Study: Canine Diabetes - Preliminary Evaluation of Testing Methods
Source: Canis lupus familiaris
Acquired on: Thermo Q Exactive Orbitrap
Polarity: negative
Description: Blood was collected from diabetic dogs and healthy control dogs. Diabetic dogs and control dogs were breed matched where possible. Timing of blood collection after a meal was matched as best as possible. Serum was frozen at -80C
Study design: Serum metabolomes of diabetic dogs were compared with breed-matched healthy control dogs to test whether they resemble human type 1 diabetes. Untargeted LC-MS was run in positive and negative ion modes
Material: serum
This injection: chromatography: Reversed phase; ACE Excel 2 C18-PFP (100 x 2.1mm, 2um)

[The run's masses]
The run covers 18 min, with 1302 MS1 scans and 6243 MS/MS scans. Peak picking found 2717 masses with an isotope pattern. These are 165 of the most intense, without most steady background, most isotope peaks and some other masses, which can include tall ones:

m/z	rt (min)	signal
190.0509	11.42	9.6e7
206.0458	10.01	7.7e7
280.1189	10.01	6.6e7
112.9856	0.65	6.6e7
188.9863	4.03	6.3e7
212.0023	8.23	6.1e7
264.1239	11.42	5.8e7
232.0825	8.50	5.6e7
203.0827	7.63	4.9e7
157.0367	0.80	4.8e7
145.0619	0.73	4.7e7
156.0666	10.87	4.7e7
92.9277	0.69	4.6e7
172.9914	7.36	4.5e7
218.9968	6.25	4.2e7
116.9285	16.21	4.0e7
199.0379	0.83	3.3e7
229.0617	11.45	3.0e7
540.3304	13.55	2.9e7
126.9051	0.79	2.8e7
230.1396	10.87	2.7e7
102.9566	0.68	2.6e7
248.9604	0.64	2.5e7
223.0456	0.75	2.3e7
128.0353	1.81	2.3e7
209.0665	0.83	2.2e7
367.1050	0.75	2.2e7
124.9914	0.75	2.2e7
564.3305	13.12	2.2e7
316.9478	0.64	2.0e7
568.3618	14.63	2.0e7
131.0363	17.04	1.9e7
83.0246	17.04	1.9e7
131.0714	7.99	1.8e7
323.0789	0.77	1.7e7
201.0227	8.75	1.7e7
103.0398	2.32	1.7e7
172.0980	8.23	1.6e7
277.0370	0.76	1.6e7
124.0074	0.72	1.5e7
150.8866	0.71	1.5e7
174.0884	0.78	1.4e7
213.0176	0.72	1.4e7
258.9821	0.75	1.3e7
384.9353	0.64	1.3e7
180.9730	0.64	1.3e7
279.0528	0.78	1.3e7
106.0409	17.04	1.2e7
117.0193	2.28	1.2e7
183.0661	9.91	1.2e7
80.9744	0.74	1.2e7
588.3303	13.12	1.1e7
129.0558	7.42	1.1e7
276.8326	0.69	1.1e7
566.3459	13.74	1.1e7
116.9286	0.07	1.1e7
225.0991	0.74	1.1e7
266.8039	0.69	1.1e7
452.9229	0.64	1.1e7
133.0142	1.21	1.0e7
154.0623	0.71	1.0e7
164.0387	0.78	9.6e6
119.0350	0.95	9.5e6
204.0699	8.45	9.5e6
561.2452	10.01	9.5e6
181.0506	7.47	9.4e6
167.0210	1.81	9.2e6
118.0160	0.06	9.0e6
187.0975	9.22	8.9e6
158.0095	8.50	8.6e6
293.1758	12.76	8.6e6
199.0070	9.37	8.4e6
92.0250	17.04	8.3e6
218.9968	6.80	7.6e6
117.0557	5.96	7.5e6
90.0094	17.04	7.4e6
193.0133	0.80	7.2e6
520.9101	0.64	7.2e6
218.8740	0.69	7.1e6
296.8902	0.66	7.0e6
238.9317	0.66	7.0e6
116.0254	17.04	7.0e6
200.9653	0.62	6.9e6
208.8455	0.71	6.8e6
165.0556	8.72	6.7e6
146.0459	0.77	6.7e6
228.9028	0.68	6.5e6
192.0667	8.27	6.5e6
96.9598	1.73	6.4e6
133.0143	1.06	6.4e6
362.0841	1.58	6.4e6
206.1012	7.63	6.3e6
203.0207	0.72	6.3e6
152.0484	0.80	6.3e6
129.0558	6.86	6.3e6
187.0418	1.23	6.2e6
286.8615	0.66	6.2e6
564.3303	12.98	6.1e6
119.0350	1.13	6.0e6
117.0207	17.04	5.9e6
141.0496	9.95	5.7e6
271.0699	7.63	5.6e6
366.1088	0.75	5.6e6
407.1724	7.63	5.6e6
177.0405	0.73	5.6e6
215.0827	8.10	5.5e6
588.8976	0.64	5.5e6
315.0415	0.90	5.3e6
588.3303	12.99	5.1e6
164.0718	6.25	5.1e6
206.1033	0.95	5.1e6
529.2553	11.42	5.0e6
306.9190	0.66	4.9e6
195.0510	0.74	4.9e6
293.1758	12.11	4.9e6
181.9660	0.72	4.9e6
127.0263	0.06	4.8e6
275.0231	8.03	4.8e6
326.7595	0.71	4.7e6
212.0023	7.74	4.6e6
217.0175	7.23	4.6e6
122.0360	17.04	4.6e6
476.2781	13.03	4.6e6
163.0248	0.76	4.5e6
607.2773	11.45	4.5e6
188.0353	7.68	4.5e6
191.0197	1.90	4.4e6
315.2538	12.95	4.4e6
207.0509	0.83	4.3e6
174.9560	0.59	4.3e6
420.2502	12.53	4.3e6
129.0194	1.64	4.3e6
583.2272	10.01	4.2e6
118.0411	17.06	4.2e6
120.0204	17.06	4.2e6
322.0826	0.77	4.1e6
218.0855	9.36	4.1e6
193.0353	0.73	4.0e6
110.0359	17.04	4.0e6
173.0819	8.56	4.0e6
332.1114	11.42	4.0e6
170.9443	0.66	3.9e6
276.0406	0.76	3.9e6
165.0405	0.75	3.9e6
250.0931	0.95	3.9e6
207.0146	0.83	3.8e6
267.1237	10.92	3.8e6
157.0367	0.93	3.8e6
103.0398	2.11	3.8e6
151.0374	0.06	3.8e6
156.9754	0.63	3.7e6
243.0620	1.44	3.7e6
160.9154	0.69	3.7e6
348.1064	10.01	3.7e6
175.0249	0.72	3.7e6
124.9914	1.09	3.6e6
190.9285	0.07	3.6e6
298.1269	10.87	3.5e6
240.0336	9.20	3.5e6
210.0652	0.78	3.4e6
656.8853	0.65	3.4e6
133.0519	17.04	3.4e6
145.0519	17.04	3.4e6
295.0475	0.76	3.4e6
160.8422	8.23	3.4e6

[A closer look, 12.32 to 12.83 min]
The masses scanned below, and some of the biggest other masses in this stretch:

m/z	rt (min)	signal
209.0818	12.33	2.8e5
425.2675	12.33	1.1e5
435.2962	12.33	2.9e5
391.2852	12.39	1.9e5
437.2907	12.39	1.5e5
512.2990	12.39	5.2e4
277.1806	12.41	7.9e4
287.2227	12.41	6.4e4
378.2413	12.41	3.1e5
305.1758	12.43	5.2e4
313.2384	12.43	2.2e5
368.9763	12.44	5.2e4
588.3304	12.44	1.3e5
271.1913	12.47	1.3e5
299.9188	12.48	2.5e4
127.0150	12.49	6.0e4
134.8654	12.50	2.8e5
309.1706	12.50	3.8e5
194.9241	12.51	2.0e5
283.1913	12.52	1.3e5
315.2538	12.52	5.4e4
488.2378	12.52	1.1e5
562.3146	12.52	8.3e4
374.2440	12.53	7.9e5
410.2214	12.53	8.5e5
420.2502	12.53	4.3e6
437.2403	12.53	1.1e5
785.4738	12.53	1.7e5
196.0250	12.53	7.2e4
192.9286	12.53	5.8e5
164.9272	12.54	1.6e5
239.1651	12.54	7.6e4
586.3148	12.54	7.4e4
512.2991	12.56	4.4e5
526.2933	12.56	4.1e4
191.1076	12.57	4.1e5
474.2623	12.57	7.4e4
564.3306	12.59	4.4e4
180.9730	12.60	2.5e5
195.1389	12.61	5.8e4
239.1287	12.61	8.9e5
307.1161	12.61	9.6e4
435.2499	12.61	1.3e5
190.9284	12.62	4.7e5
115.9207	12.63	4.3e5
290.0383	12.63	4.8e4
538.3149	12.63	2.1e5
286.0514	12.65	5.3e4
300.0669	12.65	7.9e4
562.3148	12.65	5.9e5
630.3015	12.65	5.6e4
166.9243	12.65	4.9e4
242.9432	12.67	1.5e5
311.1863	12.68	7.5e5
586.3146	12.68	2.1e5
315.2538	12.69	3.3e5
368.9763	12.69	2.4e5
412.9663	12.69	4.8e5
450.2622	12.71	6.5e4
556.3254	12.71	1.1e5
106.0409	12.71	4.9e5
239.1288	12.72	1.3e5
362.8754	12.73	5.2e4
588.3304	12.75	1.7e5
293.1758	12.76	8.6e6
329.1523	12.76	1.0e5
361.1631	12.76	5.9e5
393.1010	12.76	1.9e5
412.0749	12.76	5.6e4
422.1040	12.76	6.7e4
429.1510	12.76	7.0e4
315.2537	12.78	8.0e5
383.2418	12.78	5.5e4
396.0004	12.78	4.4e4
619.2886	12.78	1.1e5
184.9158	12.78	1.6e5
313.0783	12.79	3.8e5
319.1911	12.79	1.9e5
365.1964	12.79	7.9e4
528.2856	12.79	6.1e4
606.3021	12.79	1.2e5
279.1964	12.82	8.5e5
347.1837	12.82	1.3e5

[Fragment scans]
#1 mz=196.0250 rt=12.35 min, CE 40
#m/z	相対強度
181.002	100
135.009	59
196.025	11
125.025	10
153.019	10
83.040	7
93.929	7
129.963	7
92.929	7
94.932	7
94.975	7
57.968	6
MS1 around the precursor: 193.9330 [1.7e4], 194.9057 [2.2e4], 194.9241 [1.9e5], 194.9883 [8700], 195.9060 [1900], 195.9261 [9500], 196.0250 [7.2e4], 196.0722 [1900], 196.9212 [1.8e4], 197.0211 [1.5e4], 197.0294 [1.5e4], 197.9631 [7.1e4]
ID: Tentatively 5-Nitrovanillin, COc1cc(C=O)cc([N+](=O)[O-])c1O or a related isomer (C8H7NO5, [M-H]-).
Ranked candidates for C8H7NO5 [M-H]-:
5-Nitrovanillin, COc1cc(C=O)cc([N+](=O)[O-])c1O: 0.43
something else: 0.57

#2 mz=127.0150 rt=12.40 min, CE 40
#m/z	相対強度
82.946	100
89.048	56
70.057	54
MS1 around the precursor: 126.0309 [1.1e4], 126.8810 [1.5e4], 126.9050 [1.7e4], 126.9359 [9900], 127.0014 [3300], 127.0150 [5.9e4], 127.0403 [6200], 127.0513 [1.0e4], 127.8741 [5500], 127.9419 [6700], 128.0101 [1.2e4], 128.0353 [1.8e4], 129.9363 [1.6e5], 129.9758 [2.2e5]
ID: Ion formula probably C4H3N2O3-. The spectrum may be mixed.

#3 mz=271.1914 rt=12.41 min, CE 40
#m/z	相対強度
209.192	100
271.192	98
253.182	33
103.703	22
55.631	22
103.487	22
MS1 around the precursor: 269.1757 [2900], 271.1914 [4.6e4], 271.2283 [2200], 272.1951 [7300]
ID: C15H27O4-; most likely C15H28O4 as [M-H]-. No structure assigned. Likely class: Fatty Acyls.
Ranked candidates for C15H28O4 [M-H]-:
Pentadecanedioic acid, O=C(O)CCCCCCCCCCCCCC(=O)O: 0.46
2,6,10-trimethyldodecanedioic acid, CC(CCCC(C)CC(=O)O)CCCC(C)C(=O)O: 0.04
something else: 0.50

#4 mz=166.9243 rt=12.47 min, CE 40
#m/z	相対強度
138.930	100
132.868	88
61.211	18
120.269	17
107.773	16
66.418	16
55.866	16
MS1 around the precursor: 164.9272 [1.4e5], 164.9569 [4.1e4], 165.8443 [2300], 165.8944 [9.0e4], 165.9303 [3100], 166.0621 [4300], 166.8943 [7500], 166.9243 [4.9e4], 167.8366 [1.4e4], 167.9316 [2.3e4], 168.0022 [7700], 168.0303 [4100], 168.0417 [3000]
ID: Reads as inorganic or metal-containing ion. This scan alone may not settle the call.

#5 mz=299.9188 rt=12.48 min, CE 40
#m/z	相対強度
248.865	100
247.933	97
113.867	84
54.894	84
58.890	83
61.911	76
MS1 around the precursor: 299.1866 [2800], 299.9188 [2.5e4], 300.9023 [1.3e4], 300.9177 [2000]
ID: Reads as inorganic or metal-containing ion.

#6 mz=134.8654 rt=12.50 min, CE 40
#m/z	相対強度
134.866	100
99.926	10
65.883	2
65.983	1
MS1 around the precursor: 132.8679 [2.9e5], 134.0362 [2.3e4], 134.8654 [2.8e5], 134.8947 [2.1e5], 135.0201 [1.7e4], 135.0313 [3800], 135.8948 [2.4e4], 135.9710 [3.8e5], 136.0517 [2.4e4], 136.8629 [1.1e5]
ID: Reads as inorganic or metal-containing ion.

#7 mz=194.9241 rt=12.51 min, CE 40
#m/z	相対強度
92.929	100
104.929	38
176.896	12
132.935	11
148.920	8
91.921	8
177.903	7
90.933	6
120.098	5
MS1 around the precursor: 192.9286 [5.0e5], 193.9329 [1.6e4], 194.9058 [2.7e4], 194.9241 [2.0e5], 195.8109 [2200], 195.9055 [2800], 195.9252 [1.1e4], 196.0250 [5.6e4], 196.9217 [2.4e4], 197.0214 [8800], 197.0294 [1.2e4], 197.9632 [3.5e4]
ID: Reads as inorganic or metal-containing ion.

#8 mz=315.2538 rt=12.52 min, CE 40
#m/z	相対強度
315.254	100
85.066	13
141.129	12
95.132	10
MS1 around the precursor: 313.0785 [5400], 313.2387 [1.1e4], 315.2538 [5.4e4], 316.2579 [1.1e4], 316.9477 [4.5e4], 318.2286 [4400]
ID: C18H35O4-; most likely C18H36O4 as [M-H]-. No structure assigned.
Ranked candidates for C18H36O4 [M-H]-:
9,10-Dihydroxystearic acid, CCCCCCCCC(O)C(O)CCCCCCCC(=O)O: 0.30
9,14-dihydroxy-octadecanoic acid, CCCCC(O)CCCCC(O)CCCCCCCC(=O)O: 0.03
something else: 0.67

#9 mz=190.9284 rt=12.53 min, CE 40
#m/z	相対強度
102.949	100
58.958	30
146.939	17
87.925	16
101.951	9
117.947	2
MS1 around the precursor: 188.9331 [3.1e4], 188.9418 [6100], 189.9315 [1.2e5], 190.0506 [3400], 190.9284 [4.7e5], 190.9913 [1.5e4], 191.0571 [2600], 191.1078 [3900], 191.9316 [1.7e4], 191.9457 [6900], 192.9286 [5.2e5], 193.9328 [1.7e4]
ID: Reads as inorganic or metal-containing ion.

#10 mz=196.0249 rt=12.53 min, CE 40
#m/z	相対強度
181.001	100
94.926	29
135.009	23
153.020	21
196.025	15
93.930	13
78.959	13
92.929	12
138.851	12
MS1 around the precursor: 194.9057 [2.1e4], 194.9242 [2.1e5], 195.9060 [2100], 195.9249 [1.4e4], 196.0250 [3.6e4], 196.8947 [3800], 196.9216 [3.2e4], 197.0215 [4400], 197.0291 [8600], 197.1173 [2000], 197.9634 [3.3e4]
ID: Losses from the precursor: HNCO to 153.020.

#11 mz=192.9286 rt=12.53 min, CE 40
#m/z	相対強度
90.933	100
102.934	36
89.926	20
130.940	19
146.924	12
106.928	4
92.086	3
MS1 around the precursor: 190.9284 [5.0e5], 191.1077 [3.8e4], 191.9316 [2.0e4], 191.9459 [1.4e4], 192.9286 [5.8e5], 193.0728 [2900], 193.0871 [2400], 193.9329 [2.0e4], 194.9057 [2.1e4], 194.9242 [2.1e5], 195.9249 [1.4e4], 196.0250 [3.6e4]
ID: Reads as inorganic or metal-containing ion.

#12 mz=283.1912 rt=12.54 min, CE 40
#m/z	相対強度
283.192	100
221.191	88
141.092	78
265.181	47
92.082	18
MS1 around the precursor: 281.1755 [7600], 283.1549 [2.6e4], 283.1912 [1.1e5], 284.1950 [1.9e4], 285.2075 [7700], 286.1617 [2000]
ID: The ion is C16H27O4-.

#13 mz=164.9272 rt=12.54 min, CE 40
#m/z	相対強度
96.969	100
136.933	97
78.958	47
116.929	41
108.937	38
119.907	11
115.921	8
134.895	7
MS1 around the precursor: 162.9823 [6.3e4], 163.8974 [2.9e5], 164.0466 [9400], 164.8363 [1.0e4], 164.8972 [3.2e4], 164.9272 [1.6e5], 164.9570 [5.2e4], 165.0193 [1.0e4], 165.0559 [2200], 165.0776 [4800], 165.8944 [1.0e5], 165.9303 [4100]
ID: Reads as inorganic or metal-containing ion.

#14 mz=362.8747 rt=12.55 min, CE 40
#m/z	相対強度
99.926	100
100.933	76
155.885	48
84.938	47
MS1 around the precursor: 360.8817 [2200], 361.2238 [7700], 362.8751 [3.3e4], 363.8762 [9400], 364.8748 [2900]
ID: Reads as inorganic or metal-containing ion.

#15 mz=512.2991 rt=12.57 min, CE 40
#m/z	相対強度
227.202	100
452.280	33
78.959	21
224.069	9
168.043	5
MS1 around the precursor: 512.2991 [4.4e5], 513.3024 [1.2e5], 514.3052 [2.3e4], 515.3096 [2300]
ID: lysophosphatidylcholine; LPC 14:0; C22H46NO7P; [M+HCOO]-.

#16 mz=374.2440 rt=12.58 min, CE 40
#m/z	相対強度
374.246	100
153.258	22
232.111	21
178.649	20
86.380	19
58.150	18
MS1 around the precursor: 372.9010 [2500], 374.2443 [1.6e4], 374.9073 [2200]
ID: Ion formula probably C21H32N3O3-. This ion alone may not settle the call.

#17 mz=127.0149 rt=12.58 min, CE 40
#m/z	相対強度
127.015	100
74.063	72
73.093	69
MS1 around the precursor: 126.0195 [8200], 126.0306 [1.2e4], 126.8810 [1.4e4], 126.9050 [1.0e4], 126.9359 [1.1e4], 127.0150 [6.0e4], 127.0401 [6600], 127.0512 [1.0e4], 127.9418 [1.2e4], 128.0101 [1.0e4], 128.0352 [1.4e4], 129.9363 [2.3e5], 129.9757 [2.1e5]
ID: Ion formula probably C4H3N2O3-. This scan alone may not settle the call.

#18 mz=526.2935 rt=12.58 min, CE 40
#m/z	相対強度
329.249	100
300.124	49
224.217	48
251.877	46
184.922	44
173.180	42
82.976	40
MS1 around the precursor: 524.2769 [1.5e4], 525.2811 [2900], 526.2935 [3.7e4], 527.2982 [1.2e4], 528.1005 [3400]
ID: A weak lead: LPE 22:5, C27H46NO7P, [M-H]-.

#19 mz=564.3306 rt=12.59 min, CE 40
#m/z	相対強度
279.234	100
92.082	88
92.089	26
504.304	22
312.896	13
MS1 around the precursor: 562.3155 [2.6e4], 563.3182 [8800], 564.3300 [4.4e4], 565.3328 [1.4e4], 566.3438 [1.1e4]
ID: A weak lead: LPC 18:2, C26H50NO7P, [M+HCOO]-. Much of the strong signal is not assigned to this ion.

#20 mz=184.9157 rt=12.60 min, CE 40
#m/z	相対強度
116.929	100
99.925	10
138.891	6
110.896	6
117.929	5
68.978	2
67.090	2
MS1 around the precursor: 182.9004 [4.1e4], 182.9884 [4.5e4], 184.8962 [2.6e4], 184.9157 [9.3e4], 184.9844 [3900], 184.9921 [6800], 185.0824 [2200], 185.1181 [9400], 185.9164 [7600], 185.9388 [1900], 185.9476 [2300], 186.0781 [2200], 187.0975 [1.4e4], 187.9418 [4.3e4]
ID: Reads as inorganic or metal-containing ion.

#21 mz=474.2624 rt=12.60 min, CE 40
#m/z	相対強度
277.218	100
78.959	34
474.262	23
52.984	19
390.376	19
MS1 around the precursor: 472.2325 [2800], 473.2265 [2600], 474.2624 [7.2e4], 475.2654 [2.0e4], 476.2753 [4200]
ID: Probably LPE 18:3, C23H42NO7P, as [M-H]-.

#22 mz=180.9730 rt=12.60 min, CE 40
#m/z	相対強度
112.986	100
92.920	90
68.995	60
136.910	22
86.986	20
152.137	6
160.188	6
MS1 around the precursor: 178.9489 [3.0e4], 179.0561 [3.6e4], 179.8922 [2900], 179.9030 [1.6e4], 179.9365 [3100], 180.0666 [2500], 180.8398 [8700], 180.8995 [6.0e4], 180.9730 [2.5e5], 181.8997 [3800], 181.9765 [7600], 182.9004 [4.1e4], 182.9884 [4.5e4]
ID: Likely Trifluoroacetic acid, O=C(O)C(F)(F)F (C2HF3O2, [M-H+HCOONa]-). Likely class: Carboxylic acids and derivatives. This ion alone may not settle the call.

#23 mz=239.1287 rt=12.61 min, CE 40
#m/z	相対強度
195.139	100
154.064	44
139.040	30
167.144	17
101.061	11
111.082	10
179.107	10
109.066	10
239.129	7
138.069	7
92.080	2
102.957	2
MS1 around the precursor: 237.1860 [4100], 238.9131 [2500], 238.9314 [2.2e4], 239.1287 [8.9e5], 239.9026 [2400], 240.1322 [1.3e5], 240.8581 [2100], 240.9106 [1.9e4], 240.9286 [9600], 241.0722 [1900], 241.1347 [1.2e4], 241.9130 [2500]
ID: The ion is C13H19O4-.

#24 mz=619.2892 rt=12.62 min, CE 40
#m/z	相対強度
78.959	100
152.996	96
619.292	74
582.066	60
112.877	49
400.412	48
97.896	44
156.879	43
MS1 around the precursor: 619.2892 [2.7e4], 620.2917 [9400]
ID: The ion is C29H48O12P-. This scan alone may not settle the call.

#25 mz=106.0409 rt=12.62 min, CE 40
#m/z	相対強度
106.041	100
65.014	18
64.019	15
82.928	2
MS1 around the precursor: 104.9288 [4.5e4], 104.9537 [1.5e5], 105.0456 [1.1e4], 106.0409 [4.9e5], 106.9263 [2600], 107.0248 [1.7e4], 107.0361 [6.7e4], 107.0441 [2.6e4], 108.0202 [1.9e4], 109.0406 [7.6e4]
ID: C5H4N3-; most likely C5H5N3 as [M-H]-. No structure assigned.

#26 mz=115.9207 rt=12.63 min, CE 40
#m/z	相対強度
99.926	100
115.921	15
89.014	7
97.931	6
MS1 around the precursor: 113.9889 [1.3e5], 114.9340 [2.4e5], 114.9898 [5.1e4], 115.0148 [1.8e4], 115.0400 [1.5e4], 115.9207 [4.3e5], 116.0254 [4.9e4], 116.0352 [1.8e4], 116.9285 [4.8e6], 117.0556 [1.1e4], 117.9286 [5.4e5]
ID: Reads as inorganic or metal-containing ion. This scan alone may not settle the call.

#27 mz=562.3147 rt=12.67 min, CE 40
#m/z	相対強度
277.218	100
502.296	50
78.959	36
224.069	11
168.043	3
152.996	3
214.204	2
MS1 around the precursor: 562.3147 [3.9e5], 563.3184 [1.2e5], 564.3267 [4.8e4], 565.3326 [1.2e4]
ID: LPC 18:3, C26H48NO7P, [M+HCOO]-; lysophosphatidylcholine by its class-specific fragments. Double-bond position and branching are not determined.

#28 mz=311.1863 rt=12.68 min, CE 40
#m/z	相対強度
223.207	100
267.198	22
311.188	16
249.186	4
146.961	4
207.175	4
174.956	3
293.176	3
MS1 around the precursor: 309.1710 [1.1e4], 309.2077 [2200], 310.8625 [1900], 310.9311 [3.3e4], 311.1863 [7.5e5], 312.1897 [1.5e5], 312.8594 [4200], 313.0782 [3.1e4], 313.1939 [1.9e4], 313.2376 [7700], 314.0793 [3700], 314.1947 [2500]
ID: C17H27O5-; most likely C17H28O5 as [M-H]-. No structure assigned.
Ranked candidates for C17H28O5 [M-H]-:
11-(2-hydroxy-3,4-dimethyl-5-oxofuran-2-yl)undecanoic acid, CC1=C(C)C(O)(CCCCCCCCCCC(=O)O)OC1=O: 0.30
COC(C)(C)CCCC(C)CC=C(C(=O)O)C(C)=CC(=O)O: 0.07
something else: 0.63

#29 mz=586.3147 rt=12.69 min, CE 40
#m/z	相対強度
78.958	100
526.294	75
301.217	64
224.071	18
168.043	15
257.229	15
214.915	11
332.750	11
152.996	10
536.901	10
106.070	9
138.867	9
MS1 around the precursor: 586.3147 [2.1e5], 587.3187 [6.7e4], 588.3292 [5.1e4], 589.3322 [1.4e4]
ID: Fragments are those of a lysophosphatidylcholine. Mass fits LPC 20:5, C28H48NO7P, as [M+HCOO]-.

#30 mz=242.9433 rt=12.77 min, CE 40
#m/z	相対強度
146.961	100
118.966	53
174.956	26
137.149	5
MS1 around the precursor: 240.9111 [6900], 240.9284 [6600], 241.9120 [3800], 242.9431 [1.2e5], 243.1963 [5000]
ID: Reads as inorganic or metal-containing ion. This scan alone may not settle the call.

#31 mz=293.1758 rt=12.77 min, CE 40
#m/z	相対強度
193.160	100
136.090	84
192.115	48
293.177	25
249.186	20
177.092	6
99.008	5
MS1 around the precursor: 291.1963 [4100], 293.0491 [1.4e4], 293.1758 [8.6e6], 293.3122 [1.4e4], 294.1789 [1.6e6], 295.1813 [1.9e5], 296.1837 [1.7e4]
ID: C17H25O4-; most likely C17H26O4 as [M-H]-. No structure assigned.

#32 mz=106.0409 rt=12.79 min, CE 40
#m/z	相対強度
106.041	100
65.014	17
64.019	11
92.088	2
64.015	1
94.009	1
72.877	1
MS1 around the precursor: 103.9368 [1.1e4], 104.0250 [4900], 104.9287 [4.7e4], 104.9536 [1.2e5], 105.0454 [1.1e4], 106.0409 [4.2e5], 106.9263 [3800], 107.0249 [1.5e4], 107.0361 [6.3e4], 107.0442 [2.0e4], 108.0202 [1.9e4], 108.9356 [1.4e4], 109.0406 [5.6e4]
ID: C5H4N3-; most likely C5H5N3 as [M-H]-. No structure assigned. This scan alone may not settle the call.

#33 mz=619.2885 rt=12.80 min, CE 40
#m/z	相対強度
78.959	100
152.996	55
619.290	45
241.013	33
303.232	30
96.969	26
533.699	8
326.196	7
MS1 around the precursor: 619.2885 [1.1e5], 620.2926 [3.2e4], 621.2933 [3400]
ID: Lipid: LPI 20:4 (C29H49O12P, [M-H]-).

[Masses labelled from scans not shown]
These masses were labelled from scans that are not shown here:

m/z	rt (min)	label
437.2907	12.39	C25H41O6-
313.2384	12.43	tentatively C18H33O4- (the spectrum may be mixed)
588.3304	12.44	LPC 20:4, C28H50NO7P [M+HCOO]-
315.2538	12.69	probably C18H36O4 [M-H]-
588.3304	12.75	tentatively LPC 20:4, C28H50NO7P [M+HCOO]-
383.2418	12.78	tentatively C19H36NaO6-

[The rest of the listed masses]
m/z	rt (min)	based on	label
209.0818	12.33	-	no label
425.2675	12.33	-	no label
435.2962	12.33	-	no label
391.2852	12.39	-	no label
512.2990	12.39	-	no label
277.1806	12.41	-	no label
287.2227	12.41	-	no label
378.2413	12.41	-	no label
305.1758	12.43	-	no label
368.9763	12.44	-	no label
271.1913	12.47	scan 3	probably C15H28O4 [M-H]-
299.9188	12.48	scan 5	probably an inorganic or metal-containing ion
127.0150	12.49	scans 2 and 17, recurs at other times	tentatively C4H3N2O3- (the spectrum may be mixed) (perhaps background, or a peak's tail)
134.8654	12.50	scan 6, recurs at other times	probably an inorganic or metal-containing ion (perhaps background, or a peak's tail)
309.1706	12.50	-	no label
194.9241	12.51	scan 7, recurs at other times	probably an inorganic or metal-containing ion (perhaps background, or a peak's tail)
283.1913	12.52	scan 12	C16H27O4-
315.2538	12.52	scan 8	probably C18H36O4 [M-H]-
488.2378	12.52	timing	probably [M+CF3COO]- of the molecule that gives 374.2440 (tentatively C21H33N3O3)
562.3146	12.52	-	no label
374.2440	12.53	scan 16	tentatively C21H32N3O3-, which with 420.2502, 410.2214, 437.2403 and 488.2378 fits [M-H]- of C21H33N3O3
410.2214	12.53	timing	probably [M+Cl]- of the molecule that gives 374.2440 (tentatively C21H33N3O3)
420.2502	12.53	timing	probably [M+HCOO]- of the molecule that gives 374.2440 (tentatively C21H33N3O3)
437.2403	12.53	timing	probably [M+NO3]- of the molecule that gives 374.2440 (tentatively C21H33N3O3)
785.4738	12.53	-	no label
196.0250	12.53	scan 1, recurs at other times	tentatively 5-Nitrovanillin or an isomer, C8H7NO5 [M-H]- (perhaps background, or a peak's tail)
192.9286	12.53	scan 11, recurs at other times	probably an inorganic or metal-containing ion (perhaps background, or a peak's tail)
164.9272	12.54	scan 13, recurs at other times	probably an inorganic or metal-containing ion (perhaps background, or a peak's tail)
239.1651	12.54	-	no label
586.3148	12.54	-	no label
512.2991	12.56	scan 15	LPC 14:0, C22H46NO7P [M+HCOO]-
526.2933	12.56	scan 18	tentatively LPE 22:5, C27H46NO7P [M-H]-
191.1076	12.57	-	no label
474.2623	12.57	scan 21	likely LPE 18:3, C23H42NO7P [M-H]-
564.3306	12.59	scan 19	tentatively LPC 18:2, C26H50NO7P [M+HCOO]- (the spectrum may be mixed)
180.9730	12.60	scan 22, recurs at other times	likely Trifluoroacetic acid, C2HF3O2 [M-H+HCOONa]-, usually a lab contaminant (perhaps background, or a peak's tail)
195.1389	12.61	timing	probably an in-source fragment of the molecule that gives 239.1287 (C13H19O4-)
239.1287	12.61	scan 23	C13H19O4-
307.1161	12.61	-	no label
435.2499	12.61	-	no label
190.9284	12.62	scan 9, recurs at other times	probably an inorganic or metal-containing ion (perhaps background, or a peak's tail)
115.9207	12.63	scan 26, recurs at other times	probably an inorganic or metal-containing ion (perhaps background, or a peak's tail)
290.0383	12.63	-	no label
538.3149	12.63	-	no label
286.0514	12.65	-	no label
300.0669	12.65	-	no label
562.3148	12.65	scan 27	LPC 18:3, C26H48NO7P [M+HCOO]-
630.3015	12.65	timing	probably [M+HCOO+HCOONa]- of the molecule that gives 562.3148 (LPC 18:3)
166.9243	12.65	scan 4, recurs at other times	probably an inorganic or metal-containing ion (perhaps background, or a peak's tail)
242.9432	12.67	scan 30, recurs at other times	probably an inorganic or metal-containing ion (perhaps background, or a peak's tail)
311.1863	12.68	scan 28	probably C17H28O5 [M-H]-
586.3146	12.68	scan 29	LPC 20:5, C28H48NO7P [M+HCOO]-
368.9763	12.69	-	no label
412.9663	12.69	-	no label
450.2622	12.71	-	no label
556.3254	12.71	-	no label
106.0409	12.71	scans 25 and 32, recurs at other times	probably C5H5N3 [M-H]- (perhaps background, or a peak's tail)
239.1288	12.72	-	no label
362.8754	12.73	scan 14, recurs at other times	probably an inorganic or metal-containing ion (perhaps background, or a peak's tail)
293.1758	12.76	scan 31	probably C17H26O4 [M-H]-
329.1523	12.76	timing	probably [M+Cl]- of the molecule that gives 293.1758 (C17H26O4)
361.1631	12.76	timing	probably [M-H+HCOONa]- of the molecule that gives 293.1758 (C17H26O4)
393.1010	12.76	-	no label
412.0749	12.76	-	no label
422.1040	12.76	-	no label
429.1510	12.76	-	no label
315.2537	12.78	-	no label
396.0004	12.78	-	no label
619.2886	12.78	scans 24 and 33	LPI 20:4, C29H49O12P [M-H]-
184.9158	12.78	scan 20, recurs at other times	probably an inorganic or metal-containing ion (perhaps background, or a peak's tail)
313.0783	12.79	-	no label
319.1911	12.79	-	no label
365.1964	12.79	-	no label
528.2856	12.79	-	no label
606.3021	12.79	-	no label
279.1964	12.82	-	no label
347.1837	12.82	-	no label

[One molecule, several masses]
- At 12.53 min, 5 masses probably come from one molecule, C21H33N3O3: 374.2440 [M-H]-, 420.2502 [M+HCOO]-, 410.2214 [M+Cl]-, 437.2403 [M+NO3]- and 488.2378 [M+CF3COO]-.
- At 12.65 min, 2 masses probably come from one molecule, LPC 18:3 (C26H48NO7P): 562.3148 [M+HCOO]- and 630.3015 [M+HCOO+HCOONa]-.
- At 12.76 min, 3 masses probably come from one molecule, C17H26O4: 293.1758 [M-H]-, 329.1523 [M+Cl]- and 361.1631 [M-H+HCOONa]-.